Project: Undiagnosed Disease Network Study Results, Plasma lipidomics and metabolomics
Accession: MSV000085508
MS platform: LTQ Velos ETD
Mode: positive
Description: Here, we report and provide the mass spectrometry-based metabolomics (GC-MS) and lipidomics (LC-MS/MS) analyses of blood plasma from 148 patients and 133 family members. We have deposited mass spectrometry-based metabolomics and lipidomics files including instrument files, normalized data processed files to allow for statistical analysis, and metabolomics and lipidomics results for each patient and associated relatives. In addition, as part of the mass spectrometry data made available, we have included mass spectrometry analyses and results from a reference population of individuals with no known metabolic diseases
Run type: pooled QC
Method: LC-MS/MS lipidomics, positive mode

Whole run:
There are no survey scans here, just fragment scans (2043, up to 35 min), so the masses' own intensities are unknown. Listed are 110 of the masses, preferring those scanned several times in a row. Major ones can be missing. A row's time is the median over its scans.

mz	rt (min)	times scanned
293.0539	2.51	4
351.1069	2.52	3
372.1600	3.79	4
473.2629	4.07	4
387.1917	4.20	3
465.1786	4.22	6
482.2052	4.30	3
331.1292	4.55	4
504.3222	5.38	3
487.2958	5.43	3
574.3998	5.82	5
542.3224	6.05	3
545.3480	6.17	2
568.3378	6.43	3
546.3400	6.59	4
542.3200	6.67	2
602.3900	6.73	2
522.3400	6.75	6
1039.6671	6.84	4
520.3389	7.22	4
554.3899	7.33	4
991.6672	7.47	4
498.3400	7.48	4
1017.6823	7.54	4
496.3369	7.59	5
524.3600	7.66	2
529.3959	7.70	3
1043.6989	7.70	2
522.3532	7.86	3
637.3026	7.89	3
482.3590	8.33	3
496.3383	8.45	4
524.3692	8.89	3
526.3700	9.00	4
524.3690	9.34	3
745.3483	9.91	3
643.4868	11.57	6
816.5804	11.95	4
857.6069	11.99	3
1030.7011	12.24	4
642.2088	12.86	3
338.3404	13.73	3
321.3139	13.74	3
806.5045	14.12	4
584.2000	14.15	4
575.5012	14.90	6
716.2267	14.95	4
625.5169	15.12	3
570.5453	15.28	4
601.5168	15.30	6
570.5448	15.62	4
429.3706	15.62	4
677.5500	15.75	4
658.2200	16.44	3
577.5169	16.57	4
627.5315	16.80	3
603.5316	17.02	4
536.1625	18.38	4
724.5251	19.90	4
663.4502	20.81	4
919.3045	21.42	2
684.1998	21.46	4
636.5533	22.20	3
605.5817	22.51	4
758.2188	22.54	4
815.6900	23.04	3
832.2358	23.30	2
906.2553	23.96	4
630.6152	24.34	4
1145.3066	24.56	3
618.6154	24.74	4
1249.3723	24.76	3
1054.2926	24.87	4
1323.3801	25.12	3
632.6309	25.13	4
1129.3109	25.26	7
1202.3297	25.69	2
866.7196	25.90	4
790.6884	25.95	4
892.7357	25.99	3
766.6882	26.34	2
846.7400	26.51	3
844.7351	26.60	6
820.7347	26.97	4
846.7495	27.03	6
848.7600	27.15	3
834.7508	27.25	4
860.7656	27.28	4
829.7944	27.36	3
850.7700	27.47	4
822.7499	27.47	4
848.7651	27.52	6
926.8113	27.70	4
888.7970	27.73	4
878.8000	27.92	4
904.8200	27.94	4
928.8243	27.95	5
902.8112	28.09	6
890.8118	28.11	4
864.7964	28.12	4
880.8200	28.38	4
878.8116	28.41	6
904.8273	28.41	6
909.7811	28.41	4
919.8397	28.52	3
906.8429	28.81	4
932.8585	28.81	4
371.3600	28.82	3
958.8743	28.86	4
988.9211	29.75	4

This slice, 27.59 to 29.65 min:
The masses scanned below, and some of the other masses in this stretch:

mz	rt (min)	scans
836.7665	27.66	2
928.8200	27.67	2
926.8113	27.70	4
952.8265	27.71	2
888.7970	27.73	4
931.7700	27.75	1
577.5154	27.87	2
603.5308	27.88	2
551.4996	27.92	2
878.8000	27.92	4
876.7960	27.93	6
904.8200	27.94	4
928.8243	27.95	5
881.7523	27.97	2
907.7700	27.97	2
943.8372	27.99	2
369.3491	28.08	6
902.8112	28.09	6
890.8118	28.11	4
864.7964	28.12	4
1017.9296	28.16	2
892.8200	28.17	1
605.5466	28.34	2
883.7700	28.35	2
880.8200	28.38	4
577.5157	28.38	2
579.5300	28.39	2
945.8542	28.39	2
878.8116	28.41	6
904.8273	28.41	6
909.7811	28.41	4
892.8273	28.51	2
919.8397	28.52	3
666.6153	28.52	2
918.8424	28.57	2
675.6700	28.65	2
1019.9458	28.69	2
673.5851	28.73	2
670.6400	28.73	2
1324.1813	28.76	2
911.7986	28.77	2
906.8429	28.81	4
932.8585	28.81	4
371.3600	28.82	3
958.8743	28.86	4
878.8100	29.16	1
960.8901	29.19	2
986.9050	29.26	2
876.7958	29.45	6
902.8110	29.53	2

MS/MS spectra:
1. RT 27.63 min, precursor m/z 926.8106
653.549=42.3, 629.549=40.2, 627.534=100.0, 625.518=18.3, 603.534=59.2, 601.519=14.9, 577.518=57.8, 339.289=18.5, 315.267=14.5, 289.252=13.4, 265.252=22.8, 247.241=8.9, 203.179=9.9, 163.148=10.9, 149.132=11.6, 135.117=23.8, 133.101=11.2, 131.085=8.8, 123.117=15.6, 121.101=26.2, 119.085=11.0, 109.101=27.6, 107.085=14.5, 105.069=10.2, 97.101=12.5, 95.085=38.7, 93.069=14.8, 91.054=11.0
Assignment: Level 3: TG 56:5 | C59H104O6 | [M+NH4]+.
Peak assignments:
- 653.549 C43H73O4+
- 629.549 C41H73O4+
- 627.534 C41H71O4+
- 625.518 C41H69O4+
- 603.534 C39H71O4+
- 601.519 C39H69O4+
- 577.518 C37H69O4+
- 339.289 C21H39O3+
- 315.267 C22H35O+
- 289.252 C20H33O+
- 265.252 C18H33O+
- 247.241 C18H31+
- 203.179 C15H23+
- 163.148 C12H19+
- 149.132 C11H17+
- 135.117 C10H15+
- 133.101 C10H13+
- 131.085 C10H11+
- 123.117 C9H15+
- 121.101 C9H13+
- 119.085 C9H11+
- 109.101 C8H13+
- 107.085 C8H11+
- 105.069 C8H9+
- 97.101 C7H13+
- 95.085 C7H11+
- 93.069 C7H9+
- 91.054 C7H7+

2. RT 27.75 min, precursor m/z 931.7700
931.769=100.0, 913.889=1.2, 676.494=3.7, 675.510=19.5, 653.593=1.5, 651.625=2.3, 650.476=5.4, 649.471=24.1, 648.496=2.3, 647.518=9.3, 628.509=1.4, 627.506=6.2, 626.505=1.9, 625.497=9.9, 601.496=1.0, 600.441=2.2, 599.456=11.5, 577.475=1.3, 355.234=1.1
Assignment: Appears at about the same time as scan 1, and together they fit one molecule, C59H104O6, as [M+NH4]+ there and [M+Na]+ here. That would make the ion C59H104NaO6+.

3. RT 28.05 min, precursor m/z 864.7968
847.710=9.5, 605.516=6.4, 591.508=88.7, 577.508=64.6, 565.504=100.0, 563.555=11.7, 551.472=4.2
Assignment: Ion formula C54H106NO6+; adduct and structure open. (p = 1.00). Likely class: Glycerolipids.
Peak assignments:
- 577.508 C36H67NO4+•

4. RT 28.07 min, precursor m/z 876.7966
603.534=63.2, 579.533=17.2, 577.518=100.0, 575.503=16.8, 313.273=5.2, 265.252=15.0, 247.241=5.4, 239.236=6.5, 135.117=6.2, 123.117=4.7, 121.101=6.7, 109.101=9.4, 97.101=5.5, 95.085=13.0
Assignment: Lipid: TG 52:2 (C55H102O6, [M+NH4]+).
Peak assignments:
- 603.534 C39H71O4+
- 579.533 C37H71O4+
- 577.518 C37H69O4+
- 575.503 C37H67O4+
- 313.273 C19H37O3+
- 265.252 C18H33O+
- 247.241 C18H31+
- 239.236 C16H31O+
- 135.117 C10H15+
- 123.117 C9H15+
- 121.101 C9H13+
- 109.101 C8H13+
- 97.101 C7H13+
- 95.085 C7H11+

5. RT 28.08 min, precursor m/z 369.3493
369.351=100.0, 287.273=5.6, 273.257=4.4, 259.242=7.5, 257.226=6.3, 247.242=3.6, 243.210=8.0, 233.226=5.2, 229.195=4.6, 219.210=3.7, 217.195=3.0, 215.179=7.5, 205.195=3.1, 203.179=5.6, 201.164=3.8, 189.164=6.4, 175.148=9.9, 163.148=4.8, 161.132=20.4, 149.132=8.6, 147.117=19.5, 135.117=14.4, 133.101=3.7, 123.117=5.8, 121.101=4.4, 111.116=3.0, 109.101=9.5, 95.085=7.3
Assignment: Ion formula C27H45+; adduct and structure open. (p = 1.00). Likely class: Steroids and steroid derivatives.
Peak assignments:
- 369.351 C27H45+ precursor
- 287.273 C21H35+
- 273.257 C20H33+
- 259.242 C19H31+
- 257.226 C19H29+
- 247.242 C18H31+
- 243.210 C18H27+
- 233.226 C17H29+
- 229.195 C17H25+
- 219.210 C16H27+
- 217.195 C16H25+
- 215.179 C16H23+
- 205.195 C15H25+
- 203.179 C15H23+
- 201.164 C15H21+
- 189.164 C14H21+
- 175.148 C13H19+
- 163.148 C12H19+
- 161.132 C12H17+
- 149.132 C11H17+
- 147.117 C11H15+
- 135.117 C10H15+
- 133.101 C10H13+
- 123.117 C9H15+
- 121.101 C9H13+
- 111.116 C8H15+
- 109.101 C8H13+
- 95.085 C7H11+

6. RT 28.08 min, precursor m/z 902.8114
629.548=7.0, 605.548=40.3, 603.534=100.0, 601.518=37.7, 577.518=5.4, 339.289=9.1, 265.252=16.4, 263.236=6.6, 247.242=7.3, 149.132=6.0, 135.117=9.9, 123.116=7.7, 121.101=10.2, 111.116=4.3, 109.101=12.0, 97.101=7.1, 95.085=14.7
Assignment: [M+NH4]+ of TG 54:3, C57H104O6 (rule-based lipid annotation). Only the total of carbons and double bonds is known.
Peak assignments:
- 629.548 C41H73O4+
- 605.548 C39H73O4+
- 603.534 C39H71O4+
- 601.518 C39H69O4+
- 577.518 C37H69O4+
- 339.289 C21H39O3+
- 265.252 C18H33O+
- 263.236 C18H31O+
- 247.242 C18H31+
- 149.132 C11H17+
- 135.117 C10H15+
- 123.116 C9H15+
- 121.101 C9H13+
- 111.116 C8H15+
- 109.101 C8H13+
- 97.101 C7H13+
- 95.085 C7H11+

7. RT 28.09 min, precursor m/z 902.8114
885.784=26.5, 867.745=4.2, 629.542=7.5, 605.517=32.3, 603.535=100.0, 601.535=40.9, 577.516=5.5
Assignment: triacylglycerol; TG 54:3; C57H104O6; [M+NH4]+.
Peak assignments:
- 885.784 C57H105O6+
- 603.535 C39H71O4+
- 577.516 C37H69O4+

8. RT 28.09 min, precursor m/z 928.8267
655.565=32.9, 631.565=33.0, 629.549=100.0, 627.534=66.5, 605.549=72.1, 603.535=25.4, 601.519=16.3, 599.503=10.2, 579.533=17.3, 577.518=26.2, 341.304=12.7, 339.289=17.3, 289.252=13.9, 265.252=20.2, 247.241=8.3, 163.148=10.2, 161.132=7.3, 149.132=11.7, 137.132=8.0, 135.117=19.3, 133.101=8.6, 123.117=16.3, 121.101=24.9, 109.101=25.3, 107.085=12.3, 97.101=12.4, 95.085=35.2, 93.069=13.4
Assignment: triacylglycerol; TG 56:4; C59H106O6; [M+NH4]+.
Peak assignments:
- 655.565 C43H75O4+
- 631.565 C41H75O4+
- 629.549 C41H73O4+
- 627.534 C41H71O4+
- 605.549 C39H73O4+
- 603.535 C39H71O4+
- 601.519 C39H69O4+
- 599.503 C39H67O4+
- 579.533 C37H71O4+
- 577.518 C37H69O4+
- 341.304 C21H41O3+
- 339.289 C21H39O3+
- 289.252 C20H33O+
- 265.252 C18H33O+
- 247.241 C18H31+
- 163.148 C12H19+
- 161.132 C12H17+
- 149.132 C11H17+
- 137.132 C10H17+
- 135.117 C10H15+
- 133.101 C10H13+
- 123.117 C9H15+
- 121.101 C9H13+
- 109.101 C8H13+
- 107.085 C8H11+
- 97.101 C7H13+
- 95.085 C7H11+
- 93.069 C7H9+

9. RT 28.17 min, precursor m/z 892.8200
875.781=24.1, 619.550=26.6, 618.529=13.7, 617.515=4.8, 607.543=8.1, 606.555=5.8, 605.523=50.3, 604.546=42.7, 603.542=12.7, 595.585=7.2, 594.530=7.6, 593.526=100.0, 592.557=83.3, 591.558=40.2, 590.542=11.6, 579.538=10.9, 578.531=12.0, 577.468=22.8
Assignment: Best ion formula, uncertain: C56H108NO6+. The selected precursor is its M+2 isotope peak.

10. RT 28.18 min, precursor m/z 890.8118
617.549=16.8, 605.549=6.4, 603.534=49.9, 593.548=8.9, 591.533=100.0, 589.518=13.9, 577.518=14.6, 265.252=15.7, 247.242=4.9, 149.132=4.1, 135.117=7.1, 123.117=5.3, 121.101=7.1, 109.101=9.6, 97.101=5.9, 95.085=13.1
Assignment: triacylglycerol; TG 53:2; C56H104O6; [M+NH4]+.
Peak assignments:
- 617.549 C40H73O4+
- 605.549 C39H73O4+
- 603.534 C39H71O4+
- 593.548 C38H73O4+
- 591.533 C38H71O4+
- 589.518 C38H69O4+
- 577.518 C37H69O4+
- 265.252 C18H33O+
- 247.242 C18H31+
- 149.132 C11H17+
- 135.117 C10H15+
- 123.117 C9H15+
- 121.101 C9H13+
- 109.101 C8H13+
- 97.101 C7H13+
- 95.085 C7H11+

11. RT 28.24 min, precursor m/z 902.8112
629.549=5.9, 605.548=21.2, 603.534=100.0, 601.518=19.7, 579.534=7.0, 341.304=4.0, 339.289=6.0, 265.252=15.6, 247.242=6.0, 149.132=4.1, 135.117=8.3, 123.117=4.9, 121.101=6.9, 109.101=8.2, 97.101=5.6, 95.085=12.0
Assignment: Level 3: TG 54:3 | C57H104O6 | [M+NH4]+.
Peak assignments:
- 629.549 C41H73O4+
- 605.548 C39H73O4+
- 603.534 C39H71O4+
- 601.518 C39H69O4+
- 579.534 C37H71O4+
- 341.304 C21H41O3+
- 339.289 C21H39O3+
- 265.252 C18H33O+
- 247.242 C18H31+
- 149.132 C11H17+
- 135.117 C10H15+
- 123.117 C9H15+
- 121.101 C9H13+
- 109.101 C8H13+
- 97.101 C7H13+
- 95.085 C7H11+

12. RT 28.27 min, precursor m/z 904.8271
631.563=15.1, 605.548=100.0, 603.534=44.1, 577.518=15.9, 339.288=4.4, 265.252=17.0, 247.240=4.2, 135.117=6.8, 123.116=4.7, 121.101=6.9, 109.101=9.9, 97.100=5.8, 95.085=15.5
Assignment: triacylglycerol; TG 54:2; C57H106O6; [M+NH4]+.
Peak assignments:
- 631.563 C41H75O4+
- 605.548 C39H73O4+
- 603.534 C39H71O4+
- 577.518 C37H69O4+
- 339.288 C21H39O3+
- 265.252 C18H33O+
- 247.240 C18H31+
- 135.117 C10H15+
- 123.116 C9H15+
- 121.101 C9H13+
- 109.101 C8H13+
- 97.100 C7H13+
- 95.085 C7H11+

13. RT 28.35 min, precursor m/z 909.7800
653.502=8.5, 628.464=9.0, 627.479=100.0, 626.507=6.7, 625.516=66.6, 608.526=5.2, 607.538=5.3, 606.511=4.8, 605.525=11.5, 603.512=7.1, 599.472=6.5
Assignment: Appears at about the same time as scan 12, and together they fit one molecule, C57H106O6, as [M+NH4]+ there and [M+Na]+ here. So this ion is probably C57H106NaO6+.

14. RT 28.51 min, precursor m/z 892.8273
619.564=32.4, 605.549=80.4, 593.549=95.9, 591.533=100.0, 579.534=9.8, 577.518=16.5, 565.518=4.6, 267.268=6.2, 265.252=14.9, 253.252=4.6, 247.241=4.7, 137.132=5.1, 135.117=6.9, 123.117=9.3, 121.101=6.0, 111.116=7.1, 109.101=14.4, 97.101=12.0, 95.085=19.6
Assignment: triacylglycerol; TG 53:1; C56H106O6; [M+NH4]+. Sum composition; the individual chains are not resolved.
Peak assignments:
- 619.564 C40H75O4+
- 605.549 C39H73O4+
- 593.549 C38H73O4+
- 591.533 C38H71O4+
- 579.534 C37H71O4+
- 577.518 C37H69O4+
- 565.518 C36H69O4+
- 267.268 C18H35O+
- 265.252 C18H33O+
- 253.252 C17H33O+
- 247.241 C18H31+
- 137.132 C10H17+
- 135.117 C10H15+
- 123.117 C9H15+
- 121.101 C9H13+
- 111.116 C8H15+
- 109.101 C8H13+
- 97.101 C7H13+
- 95.085 C7H11+

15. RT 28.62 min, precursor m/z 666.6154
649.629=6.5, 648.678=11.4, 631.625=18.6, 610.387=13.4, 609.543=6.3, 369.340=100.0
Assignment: Best ion formula, uncertain: C45H80NO2+. (p = 0.57).
Peak assignments:
- 369.340 C26H43N+•

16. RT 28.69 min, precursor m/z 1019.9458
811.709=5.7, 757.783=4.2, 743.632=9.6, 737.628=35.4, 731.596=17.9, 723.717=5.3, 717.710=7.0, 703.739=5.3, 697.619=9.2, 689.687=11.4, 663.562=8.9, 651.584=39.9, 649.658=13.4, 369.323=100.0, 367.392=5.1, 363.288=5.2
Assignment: Best ion formula, uncertain: C72H123O2+. A better scan would help confirm this. Much of the strong signal is not assigned to this ion.

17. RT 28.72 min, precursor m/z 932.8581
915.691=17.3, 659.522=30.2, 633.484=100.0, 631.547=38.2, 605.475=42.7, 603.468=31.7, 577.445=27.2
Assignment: Best ion formula, uncertain: C59H114NO6+. A better scan would help confirm this. Much of the strong signal is not assigned to this ion.

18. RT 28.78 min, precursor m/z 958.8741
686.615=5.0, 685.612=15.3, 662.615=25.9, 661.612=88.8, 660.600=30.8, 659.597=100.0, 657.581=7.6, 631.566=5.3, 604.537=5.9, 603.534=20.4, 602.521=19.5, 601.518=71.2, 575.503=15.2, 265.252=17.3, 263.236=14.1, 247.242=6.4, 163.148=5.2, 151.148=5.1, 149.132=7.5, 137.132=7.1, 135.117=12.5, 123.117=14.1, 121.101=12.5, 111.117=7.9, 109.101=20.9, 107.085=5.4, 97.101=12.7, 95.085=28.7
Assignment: Lipid: TG 58:3 (C61H112O6, [M+NH4]+).
Peak assignments:
- 685.612 C45H81O4+
- 661.612 C43H81O4+
- 659.597 C43H79O4+
- 657.581 C43H77O4+
- 631.566 C41H75O4+
- 603.534 C39H71O4+
- 601.518 C39H69O4+
- 575.503 C37H67O4+
- 265.252 C18H33O+
- 263.236 C18H31O+
- 247.242 C18H31+
- 163.148 C12H19+
- 151.148 C11H19+
- 149.132 C11H17+
- 137.132 C10H17+
- 135.117 C10H15+
- 123.117 C9H15+
- 121.101 C9H13+
- 111.117 C8H15+
- 109.101 C8H13+
- 107.085 C8H11+
- 97.101 C7H13+
- 95.085 C7H11+

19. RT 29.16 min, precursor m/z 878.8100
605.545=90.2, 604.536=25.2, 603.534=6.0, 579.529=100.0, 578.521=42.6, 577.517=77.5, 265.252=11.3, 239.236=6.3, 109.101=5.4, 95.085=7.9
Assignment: [M+NH4]+ of TG 52:1, C55H104O6 (rule-based lipid annotation).
Peak assignments:
- 605.545 C39H73O4+
- 577.517 C37H69O4+
- 265.252 C18H33O+
- 239.236 C16H31O+
- 109.101 C8H13+
- 95.085 C7H11+

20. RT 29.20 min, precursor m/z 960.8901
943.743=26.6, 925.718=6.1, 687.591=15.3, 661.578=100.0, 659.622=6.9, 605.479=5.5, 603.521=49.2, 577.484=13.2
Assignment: Ion formula C61H118NO6+; adduct and structure open. (p = 0.99). Likely class: Glycerolipids.
Peak assignments:
- 661.578 C42H77O5+
- 603.521 C38H69NO4+•
- 577.484 C36H65O5+

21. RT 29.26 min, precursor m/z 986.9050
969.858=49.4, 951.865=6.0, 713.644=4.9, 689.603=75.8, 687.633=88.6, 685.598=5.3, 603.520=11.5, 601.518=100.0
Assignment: Ion formula C63H120NO6+; adduct and structure open. (p = 1.00). Likely class: Glycerolipids.
Peak assignments:
- 713.644 C47H85O4+
- 689.603 C44H81O5+
- 601.518 C39H69O4+

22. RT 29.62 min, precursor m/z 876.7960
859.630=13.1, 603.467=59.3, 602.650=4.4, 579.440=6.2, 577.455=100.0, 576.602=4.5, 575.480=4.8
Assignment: Ion formula C55H106NO6+; adduct and structure open. A better scan would help confirm this. Much of the strong signal is not assigned to this ion.

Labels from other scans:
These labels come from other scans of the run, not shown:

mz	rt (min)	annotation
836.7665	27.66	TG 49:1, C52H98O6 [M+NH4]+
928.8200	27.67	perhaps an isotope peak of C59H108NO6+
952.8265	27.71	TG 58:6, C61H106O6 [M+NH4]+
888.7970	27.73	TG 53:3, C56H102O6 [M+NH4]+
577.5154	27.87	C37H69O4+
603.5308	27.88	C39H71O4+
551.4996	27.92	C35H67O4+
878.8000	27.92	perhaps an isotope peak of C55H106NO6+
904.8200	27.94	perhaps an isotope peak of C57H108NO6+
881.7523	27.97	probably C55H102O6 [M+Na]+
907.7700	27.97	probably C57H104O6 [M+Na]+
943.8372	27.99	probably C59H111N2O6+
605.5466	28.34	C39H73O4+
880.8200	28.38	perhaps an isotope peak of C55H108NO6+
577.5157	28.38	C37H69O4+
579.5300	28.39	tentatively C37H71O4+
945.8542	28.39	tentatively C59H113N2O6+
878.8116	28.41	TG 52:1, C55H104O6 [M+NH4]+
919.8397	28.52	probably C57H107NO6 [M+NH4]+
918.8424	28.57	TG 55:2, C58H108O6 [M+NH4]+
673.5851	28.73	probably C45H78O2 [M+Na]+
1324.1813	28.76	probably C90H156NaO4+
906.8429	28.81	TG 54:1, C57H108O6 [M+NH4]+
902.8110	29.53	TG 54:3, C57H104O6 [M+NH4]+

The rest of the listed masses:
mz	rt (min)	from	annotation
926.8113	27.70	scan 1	TG 56:5, C59H104O6 [M+NH4]+
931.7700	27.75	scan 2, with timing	probably [M+Na]+ of the molecule that gives 926.8113 (TG 56:5)
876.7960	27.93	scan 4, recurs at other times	TG 52:2, C55H102O6 [M+NH4]+ (perhaps background, or a peak's tail)
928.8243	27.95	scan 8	TG 56:4, C59H106O6 [M+NH4]+
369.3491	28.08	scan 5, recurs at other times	C27H45+ (perhaps background, or a peak's tail)
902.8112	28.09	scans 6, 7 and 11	TG 54:3, C57H104O6 [M+NH4]+
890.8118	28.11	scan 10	TG 53:2, C56H104O6 [M+NH4]+
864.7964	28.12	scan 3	C54H106NO6+
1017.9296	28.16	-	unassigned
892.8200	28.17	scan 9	perhaps an isotope peak of C56H108NO6+
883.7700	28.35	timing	probably [M+Na]+ of the molecule that gives 878.8116 (TG 52:1)
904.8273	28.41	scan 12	TG 54:2, C57H106O6 [M+NH4]+
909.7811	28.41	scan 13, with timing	probably [M+Na]+ of the molecule that gives 904.8273 (TG 54:2)
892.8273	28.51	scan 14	TG 53:1, C56H106O6 [M+NH4]+
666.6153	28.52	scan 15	tentatively C45H80NO2+
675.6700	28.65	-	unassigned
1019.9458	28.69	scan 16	tentatively C72H123O2+ (the spectrum may be mixed)
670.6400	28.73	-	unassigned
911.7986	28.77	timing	probably [M+Na]+ of the molecule that gives 906.8429 (TG 54:1)
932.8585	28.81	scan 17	tentatively C59H114NO6+ (the spectrum may be mixed)
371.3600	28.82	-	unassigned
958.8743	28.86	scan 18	TG 58:3, C61H112O6 [M+NH4]+
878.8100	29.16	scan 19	TG 52:1, C55H104O6 [M+NH4]+
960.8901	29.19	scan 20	C61H118NO6+
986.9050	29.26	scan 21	C63H120NO6+
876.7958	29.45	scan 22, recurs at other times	probably C55H106NO6+ (the spectrum may be mixed) (perhaps background, or a peak's tail)

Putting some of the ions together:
- At 27.70 min, 2 masses probably come from one molecule, TG 56:5 (C59H104O6): 926.8113 [M+NH4]+ and 931.7700 [M+Na]+.
- At 28.41 min, 2 masses probably come from one molecule, TG 52:1 (C55H104O6): 878.8116 [M+NH4]+ and 883.7700 [M+Na]+.
- At 28.41 min, 2 masses probably come from one molecule, TG 54:2 (C57H106O6): 904.8273 [M+NH4]+ and 909.7811 [M+Na]+.
- At 28.81 min, 2 masses probably come from one molecule, TG 54:1 (C57H108O6): 906.8429 [M+NH4]+ and 911.7986 [M+Na]+.